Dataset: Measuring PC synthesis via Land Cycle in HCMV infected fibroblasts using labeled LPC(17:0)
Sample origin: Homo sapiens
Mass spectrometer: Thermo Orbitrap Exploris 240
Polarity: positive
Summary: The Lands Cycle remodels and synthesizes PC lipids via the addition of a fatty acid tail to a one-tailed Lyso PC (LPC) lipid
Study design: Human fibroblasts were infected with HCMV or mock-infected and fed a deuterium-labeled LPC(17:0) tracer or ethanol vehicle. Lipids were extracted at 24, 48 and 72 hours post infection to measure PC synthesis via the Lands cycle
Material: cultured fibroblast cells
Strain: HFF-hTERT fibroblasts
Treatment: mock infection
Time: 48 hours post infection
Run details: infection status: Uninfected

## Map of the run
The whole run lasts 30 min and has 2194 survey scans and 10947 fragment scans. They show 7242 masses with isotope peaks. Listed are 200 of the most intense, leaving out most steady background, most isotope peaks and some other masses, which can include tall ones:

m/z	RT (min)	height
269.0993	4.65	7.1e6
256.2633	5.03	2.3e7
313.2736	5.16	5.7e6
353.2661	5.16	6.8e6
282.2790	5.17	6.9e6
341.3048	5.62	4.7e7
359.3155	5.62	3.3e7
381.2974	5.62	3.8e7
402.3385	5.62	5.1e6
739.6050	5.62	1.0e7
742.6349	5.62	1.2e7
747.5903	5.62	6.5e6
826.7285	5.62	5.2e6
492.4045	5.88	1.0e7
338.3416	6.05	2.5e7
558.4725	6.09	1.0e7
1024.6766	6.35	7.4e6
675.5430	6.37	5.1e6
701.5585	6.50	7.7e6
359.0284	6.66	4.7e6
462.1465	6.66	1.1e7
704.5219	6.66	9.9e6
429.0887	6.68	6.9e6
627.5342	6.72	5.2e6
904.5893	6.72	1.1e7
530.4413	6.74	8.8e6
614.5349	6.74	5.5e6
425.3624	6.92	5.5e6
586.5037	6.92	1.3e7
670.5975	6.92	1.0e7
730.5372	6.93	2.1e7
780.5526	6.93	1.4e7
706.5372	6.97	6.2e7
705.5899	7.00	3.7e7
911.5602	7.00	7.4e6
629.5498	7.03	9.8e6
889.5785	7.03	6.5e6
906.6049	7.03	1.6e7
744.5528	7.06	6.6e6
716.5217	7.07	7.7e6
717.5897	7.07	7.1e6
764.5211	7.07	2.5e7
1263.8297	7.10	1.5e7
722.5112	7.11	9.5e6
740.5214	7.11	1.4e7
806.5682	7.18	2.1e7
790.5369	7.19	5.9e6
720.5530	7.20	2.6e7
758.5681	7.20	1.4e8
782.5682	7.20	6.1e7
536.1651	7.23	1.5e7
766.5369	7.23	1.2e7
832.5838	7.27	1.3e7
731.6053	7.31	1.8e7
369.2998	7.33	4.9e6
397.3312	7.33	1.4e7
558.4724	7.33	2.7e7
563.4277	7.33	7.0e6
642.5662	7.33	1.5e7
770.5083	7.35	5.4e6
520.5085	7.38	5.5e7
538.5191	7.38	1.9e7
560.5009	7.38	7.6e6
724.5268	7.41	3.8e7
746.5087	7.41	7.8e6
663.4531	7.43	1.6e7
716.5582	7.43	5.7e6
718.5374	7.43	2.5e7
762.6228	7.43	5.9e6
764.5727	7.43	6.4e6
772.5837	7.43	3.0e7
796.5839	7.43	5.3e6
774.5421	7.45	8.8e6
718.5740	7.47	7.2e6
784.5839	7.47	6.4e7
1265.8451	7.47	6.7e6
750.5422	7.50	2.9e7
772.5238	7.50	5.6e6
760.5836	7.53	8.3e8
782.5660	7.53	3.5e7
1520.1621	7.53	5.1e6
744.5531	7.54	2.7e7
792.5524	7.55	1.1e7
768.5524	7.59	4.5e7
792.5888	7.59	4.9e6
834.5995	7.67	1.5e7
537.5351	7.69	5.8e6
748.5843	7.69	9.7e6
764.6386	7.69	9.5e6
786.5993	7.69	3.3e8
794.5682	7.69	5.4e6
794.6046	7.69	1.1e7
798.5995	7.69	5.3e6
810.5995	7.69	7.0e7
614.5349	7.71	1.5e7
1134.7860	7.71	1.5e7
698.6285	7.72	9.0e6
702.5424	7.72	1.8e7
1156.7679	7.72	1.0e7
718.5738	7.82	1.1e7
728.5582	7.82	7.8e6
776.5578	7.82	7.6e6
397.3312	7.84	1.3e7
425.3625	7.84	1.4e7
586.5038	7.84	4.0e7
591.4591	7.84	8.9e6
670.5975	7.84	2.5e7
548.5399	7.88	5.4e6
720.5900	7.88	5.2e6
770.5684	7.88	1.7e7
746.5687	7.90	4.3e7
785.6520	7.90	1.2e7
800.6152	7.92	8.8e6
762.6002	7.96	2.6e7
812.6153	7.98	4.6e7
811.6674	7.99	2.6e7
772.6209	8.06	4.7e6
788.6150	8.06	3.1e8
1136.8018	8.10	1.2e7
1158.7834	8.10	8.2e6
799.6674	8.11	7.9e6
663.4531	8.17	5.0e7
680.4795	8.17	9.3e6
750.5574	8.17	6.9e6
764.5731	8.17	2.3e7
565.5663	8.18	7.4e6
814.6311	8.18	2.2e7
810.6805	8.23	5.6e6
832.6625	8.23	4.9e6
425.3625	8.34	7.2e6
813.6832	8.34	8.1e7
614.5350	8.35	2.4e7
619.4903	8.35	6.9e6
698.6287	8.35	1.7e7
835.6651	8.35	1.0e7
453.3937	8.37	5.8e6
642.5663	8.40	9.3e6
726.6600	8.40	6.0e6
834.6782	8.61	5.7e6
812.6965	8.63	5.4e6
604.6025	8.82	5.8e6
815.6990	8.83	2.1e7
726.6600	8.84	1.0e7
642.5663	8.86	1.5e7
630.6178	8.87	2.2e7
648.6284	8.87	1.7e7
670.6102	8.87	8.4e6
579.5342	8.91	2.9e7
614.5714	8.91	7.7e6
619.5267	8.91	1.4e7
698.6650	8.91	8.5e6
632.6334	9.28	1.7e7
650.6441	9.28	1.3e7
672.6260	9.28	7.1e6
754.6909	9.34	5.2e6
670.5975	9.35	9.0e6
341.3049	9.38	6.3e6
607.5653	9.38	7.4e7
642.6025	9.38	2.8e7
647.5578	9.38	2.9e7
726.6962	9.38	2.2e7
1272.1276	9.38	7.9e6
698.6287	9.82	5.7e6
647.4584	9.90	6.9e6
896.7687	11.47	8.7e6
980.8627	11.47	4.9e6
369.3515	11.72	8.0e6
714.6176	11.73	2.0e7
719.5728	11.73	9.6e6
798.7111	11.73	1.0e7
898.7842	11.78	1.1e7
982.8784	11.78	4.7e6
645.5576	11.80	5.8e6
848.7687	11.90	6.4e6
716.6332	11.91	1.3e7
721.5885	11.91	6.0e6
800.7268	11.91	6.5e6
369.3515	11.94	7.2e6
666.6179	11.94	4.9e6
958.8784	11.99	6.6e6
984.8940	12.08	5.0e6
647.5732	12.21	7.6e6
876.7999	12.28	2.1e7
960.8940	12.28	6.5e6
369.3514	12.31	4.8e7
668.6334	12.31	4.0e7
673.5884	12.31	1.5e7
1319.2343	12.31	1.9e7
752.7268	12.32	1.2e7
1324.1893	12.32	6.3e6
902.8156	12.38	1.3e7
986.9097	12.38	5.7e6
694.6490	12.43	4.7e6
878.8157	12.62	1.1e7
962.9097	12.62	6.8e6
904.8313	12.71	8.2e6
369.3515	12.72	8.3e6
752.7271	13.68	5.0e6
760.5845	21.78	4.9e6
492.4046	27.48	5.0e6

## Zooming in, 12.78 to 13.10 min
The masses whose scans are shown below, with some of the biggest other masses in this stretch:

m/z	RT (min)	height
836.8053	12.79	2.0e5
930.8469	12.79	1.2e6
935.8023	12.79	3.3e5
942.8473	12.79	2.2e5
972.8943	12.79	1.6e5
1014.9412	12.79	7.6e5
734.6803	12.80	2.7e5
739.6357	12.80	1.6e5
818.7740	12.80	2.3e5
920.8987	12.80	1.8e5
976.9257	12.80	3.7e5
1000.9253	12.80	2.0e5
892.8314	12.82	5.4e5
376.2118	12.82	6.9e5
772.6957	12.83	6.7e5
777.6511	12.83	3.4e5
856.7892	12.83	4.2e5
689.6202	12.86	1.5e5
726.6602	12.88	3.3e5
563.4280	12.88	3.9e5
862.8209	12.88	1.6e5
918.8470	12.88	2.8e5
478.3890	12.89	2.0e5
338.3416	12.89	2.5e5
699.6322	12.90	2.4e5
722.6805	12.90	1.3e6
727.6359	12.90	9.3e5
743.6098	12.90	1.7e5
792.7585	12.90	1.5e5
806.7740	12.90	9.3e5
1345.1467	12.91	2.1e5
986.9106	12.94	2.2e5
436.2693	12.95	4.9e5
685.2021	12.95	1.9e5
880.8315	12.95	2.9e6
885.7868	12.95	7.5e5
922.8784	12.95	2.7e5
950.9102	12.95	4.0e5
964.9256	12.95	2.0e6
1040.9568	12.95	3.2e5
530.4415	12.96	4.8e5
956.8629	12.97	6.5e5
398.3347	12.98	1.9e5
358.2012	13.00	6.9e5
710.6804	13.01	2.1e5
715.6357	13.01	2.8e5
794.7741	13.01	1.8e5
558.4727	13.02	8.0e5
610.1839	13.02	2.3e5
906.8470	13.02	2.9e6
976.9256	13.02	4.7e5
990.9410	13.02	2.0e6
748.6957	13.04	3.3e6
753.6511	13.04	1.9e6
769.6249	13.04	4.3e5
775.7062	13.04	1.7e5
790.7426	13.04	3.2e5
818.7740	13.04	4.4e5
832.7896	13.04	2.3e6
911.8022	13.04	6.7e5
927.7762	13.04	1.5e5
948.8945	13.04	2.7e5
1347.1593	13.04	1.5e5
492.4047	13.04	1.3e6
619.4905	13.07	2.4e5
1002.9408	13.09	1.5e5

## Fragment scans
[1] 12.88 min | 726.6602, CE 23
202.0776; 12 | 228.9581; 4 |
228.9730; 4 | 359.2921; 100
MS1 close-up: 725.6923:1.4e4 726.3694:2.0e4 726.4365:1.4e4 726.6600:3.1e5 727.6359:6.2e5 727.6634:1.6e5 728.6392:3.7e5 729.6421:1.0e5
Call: The ion is C44H88NO6+. This scan alone may not settle the call.

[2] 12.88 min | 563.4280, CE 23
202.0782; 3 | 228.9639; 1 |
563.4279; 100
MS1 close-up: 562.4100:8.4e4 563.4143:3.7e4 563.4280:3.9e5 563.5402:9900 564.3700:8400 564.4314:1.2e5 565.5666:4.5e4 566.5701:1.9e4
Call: The ion is C32H60NaO6+. This ion alone may not settle the call.

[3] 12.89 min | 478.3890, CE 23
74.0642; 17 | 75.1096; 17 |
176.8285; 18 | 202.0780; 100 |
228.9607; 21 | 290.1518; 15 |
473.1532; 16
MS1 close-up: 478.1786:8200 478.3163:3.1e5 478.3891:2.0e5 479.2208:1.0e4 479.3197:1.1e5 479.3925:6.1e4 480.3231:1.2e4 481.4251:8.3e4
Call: Best ion formula, uncertain: C29H52NO4+. Some main peaks are unassigned, so the spectrum may be mixed. The spectrum may be mixed.

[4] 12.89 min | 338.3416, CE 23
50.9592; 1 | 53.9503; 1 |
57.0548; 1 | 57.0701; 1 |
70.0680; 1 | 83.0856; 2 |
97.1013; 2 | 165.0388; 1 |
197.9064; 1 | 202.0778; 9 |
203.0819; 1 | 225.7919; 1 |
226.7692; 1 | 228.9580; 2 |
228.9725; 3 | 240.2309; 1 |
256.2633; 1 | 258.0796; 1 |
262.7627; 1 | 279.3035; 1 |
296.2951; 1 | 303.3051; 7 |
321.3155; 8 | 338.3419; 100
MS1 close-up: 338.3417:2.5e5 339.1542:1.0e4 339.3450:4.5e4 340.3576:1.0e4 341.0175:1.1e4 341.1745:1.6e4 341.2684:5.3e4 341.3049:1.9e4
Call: The ion is C22H44NO+. This scan alone may not settle the call.

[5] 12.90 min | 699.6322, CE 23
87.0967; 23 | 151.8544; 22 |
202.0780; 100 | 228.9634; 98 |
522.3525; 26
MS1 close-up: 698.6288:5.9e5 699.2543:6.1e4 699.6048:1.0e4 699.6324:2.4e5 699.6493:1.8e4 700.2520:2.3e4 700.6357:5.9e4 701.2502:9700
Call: Best ion formula, uncertain: C42H84NO6+. The selected precursor is its M+1 isotope peak.

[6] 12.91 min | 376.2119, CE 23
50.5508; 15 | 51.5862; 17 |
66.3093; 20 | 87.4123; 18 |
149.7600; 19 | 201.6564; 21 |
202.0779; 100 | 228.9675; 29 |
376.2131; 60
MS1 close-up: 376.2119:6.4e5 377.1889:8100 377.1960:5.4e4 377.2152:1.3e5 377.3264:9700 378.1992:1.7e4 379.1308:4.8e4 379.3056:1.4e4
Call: Best ion formula, uncertain: C21H30NO5+. This scan alone may not settle the call.

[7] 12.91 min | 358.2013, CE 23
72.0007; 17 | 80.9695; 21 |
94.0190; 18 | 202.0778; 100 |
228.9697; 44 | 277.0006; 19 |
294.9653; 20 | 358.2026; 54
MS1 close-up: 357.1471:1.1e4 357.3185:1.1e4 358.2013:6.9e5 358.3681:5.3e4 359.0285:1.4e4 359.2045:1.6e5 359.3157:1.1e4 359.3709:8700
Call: The ion is C21H28NO4+. This scan alone may not settle the call.

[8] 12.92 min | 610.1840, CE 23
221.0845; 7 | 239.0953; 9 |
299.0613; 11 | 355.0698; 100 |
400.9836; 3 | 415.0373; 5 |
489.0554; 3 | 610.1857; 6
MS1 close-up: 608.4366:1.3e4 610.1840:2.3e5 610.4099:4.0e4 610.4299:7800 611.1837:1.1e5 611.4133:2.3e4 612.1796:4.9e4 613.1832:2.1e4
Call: Reads as siloxane background ion. Confidence 0.95.

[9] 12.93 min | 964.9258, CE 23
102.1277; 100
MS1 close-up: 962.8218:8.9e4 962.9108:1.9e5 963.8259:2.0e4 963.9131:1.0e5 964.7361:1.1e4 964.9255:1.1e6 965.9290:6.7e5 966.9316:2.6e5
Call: Best ion formula, uncertain: C61H122NO6+. Confidence 0.78. Class: Glycerolipids. This scan alone may not settle the call.

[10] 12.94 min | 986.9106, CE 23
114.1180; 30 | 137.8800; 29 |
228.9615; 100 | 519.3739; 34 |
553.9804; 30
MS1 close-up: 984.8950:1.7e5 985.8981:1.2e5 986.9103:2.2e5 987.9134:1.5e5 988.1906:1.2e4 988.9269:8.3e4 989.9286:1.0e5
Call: Best ion formula, uncertain: C63H120NO6+. Some main peaks are unassigned, so the spectrum may be mixed.

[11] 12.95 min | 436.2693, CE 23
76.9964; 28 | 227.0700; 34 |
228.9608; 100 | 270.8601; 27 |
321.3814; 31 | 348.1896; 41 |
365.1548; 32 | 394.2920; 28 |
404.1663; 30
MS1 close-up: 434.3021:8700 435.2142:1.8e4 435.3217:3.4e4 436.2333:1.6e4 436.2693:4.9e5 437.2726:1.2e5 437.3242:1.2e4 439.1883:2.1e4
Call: Best ion formula, uncertain: C24H38NO6+. This scan alone may not settle the call. Some main peaks are unassigned, so the spectrum may be mixed.

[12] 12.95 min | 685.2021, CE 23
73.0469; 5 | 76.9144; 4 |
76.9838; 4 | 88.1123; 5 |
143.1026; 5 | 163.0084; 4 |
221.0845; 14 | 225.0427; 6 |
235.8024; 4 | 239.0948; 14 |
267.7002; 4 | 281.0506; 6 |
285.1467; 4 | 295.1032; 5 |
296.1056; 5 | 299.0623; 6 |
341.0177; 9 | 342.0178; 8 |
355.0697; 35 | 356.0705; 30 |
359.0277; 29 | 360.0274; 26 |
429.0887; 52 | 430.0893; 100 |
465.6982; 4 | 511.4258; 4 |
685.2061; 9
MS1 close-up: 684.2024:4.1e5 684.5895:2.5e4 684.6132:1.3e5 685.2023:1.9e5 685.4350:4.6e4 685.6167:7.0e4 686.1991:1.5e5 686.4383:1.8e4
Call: Reads as siloxane background ion. Confidence 0.95. The spectrum may be mixed.

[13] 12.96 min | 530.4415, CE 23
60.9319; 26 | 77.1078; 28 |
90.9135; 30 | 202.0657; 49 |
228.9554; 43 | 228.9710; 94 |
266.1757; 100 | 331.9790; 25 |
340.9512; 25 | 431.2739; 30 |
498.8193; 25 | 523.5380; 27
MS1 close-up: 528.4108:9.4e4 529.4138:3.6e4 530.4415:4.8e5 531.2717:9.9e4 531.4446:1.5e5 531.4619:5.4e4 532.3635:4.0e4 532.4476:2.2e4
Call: Best ion formula, uncertain: C30H60NO6+. This scan alone may not settle the call. Some main peaks are unassigned, so the spectrum may be mixed.

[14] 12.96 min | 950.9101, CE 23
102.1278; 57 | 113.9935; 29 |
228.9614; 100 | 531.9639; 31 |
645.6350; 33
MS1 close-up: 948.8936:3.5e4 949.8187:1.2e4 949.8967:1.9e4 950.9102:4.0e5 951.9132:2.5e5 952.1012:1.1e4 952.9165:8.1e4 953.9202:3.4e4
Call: Best ion formula, uncertain: C60H120NO6+.

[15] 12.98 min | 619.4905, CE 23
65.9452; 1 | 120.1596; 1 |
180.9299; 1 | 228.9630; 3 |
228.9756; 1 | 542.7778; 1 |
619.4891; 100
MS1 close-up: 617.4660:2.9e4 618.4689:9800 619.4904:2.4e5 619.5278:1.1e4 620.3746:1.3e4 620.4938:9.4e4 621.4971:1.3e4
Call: The ion is C36H68NaO6+. This ion alone may not settle the call.

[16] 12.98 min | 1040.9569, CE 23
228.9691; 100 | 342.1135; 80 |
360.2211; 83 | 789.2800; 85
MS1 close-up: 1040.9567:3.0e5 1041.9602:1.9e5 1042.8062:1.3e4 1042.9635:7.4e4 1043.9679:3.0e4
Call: Best ion formula, uncertain: C67H126NO6+. Some main peaks are unassigned, so the spectrum may be mixed.

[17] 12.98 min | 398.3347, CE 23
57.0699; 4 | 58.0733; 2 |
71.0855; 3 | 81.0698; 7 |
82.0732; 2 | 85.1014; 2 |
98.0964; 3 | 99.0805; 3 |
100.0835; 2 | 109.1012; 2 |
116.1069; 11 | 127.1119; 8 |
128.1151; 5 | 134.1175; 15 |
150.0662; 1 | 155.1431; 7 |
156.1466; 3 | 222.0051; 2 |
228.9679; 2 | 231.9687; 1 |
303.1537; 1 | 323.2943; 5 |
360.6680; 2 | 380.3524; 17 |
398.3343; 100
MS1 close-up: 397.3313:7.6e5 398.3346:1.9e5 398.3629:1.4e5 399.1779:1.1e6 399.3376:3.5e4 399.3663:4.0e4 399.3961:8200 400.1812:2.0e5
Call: The ion is C24H45O4+. The selected precursor is its M+1 isotope peak.

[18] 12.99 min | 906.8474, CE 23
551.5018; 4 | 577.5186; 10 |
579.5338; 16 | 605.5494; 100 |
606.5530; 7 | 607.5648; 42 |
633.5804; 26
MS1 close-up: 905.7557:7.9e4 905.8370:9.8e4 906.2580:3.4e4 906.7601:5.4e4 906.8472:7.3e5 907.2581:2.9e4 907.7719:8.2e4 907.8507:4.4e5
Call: [M+NH4]+ of TG 54:1, C57H108O6 (rule-based lipid annotation).
Fragment ions: 577.5186 C37H69O4+; 579.5338 C37H71O4+; 605.5494 C39H73O4+; 607.5648 C39H75O4+; 633.5804 C41H77O4+

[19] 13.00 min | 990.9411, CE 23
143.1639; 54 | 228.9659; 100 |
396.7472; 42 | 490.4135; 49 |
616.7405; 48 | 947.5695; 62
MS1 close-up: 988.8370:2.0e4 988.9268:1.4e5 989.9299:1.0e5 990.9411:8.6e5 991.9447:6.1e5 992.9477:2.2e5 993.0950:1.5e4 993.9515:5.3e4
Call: Best ion formula, uncertain: C63H124NO6+. Some main peaks are unassigned, so the spectrum may be mixed.

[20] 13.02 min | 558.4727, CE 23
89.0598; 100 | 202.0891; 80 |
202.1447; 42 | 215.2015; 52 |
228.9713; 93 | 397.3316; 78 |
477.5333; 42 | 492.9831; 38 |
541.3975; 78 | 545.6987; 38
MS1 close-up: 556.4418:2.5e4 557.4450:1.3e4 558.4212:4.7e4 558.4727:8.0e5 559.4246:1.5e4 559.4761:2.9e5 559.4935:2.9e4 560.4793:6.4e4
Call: Best ion formula, uncertain: C32H64NO6+. Some main peaks are unassigned, so the spectrum may be mixed.

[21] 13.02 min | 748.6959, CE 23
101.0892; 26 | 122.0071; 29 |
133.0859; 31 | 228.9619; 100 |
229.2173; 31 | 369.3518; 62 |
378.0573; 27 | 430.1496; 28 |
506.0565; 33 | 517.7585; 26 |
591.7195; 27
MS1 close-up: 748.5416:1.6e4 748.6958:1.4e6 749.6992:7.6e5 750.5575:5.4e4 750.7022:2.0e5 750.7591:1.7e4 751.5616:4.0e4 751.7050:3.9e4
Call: Level 3: CE 24:3 | C51H86O2 | [M+NH4]+.
Fragment ions: 369.3518 C27H45+

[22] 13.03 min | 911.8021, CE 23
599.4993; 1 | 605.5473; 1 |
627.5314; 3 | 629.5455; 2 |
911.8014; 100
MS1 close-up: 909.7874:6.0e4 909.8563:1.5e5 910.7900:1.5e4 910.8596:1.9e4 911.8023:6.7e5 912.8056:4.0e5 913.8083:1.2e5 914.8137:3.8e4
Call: Appears at about the same time as scan 18, and together they fit one molecule, C57H108O6, as [M+NH4]+ there and [M+Na]+ here. The ion is then C57H108NaO6+.
Fragment ions: 599.4993 C37H68NaO4+; 605.5473 C37H74NaO4+; 627.5314 C39H72NaO4+; 911.8014 C57H108NaO6+ precursor

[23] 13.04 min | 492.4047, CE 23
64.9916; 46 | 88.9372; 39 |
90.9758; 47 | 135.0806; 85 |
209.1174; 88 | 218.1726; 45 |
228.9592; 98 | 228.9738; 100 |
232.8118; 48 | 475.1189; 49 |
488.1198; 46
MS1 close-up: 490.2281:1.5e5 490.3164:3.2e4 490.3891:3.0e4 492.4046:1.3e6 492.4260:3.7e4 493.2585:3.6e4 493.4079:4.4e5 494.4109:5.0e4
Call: Best ion formula, uncertain: C30H54NO4+. This scan alone may not settle the call. Some main peaks are unassigned, so the spectrum may be mixed.

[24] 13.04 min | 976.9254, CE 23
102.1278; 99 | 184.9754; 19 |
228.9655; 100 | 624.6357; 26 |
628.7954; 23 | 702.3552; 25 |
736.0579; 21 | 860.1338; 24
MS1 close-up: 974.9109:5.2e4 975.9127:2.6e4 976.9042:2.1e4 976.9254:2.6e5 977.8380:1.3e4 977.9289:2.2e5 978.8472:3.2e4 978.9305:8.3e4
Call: Best ion formula, uncertain: C62H122NO6+. Some main peaks are unassigned, so the spectrum may be mixed.

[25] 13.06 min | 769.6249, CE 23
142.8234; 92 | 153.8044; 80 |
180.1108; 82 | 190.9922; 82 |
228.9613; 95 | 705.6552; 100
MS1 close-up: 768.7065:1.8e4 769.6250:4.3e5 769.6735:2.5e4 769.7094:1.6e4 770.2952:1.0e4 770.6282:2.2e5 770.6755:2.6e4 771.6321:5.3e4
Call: Comes out with scan 21, and together they fit one molecule, C51H86O2, as [M+NH4]+ there and [M+K]+ here. So this ion is probably C51H86KO2+.

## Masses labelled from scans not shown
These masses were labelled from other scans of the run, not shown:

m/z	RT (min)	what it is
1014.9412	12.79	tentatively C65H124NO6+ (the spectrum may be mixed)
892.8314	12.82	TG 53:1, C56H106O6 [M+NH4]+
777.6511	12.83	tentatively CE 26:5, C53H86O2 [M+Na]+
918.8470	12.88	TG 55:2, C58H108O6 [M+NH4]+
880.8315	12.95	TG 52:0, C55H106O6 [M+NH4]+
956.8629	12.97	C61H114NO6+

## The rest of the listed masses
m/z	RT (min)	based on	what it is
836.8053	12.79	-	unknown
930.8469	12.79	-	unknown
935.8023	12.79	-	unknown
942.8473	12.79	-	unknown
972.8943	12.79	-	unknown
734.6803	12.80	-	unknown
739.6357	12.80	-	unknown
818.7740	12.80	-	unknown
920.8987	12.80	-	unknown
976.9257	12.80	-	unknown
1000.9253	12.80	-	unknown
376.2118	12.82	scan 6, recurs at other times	tentatively C21H30NO5+ (perhaps background, or a peak's tail)
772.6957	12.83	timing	probably [M+NH4]+ of the molecule that gives 777.6511 (tentatively CE 26:5)
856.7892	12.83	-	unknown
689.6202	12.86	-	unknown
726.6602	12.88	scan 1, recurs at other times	probably C44H88NO6+ (perhaps background, or a peak's tail)
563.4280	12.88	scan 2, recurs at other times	probably C32H60NaO6+ (perhaps background, or a peak's tail)
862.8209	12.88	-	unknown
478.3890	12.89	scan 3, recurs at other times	tentatively C29H52NO4+ (the spectrum may be mixed) (perhaps background, or a peak's tail)
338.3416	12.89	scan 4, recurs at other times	probably C22H44NO+ (perhaps background, or a peak's tail)
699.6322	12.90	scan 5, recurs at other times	perhaps an isotope peak of C42H84NO6+ (perhaps background, or a peak's tail)
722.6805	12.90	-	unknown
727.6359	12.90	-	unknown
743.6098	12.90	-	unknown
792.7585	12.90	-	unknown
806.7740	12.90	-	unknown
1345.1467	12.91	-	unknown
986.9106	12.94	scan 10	tentatively C63H120NO6+ (the spectrum may be mixed)
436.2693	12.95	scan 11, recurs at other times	tentatively C24H38NO6+ (the spectrum may be mixed) (perhaps background, or a peak's tail)
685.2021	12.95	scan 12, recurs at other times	probably a siloxane background ion (perhaps background, or a peak's tail)
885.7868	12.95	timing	probably [M+Na]+ of the molecule that gives 880.8315 (TG 52:0)
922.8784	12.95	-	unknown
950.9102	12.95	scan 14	tentatively C60H120NO6+
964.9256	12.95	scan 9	tentatively C61H122NO6+
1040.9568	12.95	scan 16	tentatively C67H126NO6+ (the spectrum may be mixed)
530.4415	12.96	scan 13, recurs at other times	tentatively C30H60NO6+ (the spectrum may be mixed) (perhaps background, or a peak's tail)
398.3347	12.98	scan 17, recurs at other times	perhaps an isotope peak of C24H45O4+ (perhaps background, or a peak's tail)
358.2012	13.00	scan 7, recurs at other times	probably C21H28NO4+ (perhaps background, or a peak's tail)
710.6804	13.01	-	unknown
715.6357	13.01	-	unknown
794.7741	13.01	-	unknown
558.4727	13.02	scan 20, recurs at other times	tentatively C32H64NO6+ (the spectrum may be mixed) (perhaps background, or a peak's tail)
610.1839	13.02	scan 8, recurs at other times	probably a siloxane background ion (perhaps background, or a peak's tail)
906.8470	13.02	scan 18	TG 54:1, C57H108O6 [M+NH4]+
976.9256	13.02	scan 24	tentatively C62H122NO6+ (the spectrum may be mixed)
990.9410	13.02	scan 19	tentatively C63H124NO6+ (the spectrum may be mixed)
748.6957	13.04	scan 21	CE 24:3, C51H86O2 [M+NH4]+
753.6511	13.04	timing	probably [M+Na]+ of the molecule that gives 748.6957 (CE 24:3)
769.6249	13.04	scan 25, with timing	probably [M+K]+ of the molecule that gives 748.6957 (CE 24:3)
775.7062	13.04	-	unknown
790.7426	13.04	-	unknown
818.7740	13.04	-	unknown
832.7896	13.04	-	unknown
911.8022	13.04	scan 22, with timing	probably [M+Na]+ of the molecule that gives 906.8470 (TG 54:1)
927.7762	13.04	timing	probably [M+K]+ of the molecule that gives 906.8470 (TG 54:1)
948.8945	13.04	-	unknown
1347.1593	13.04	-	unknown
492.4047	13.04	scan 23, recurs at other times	tentatively C30H54NO4+ (the spectrum may be mixed) (perhaps background, or a peak's tail)
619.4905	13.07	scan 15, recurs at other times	probably C36H68NaO6+ (perhaps background, or a peak's tail)
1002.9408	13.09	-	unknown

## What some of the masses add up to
- At 12.83 min, 2 masses probably come from one molecule, tentatively CE 26:5 (C53H86O2): 777.6511 [M+Na]+ and 772.6957 [M+NH4]+.
- At 12.95 min, 2 masses probably come from one molecule, TG 52:0 (C55H106O6): 880.8315 [M+NH4]+ and 885.7868 [M+Na]+.
- At 13.02 min, 3 masses probably come from one molecule, TG 54:1 (C57H108O6): 906.8470 [M+NH4]+, 911.8022 [M+Na]+ and 927.7762 [M+K]+.
- At 13.04 min, 3 masses probably come from one molecule, CE 24:3 (C51H86O2): 748.6957 [M+NH4]+, 753.6511 [M+Na]+ and 769.6249 [M+K]+.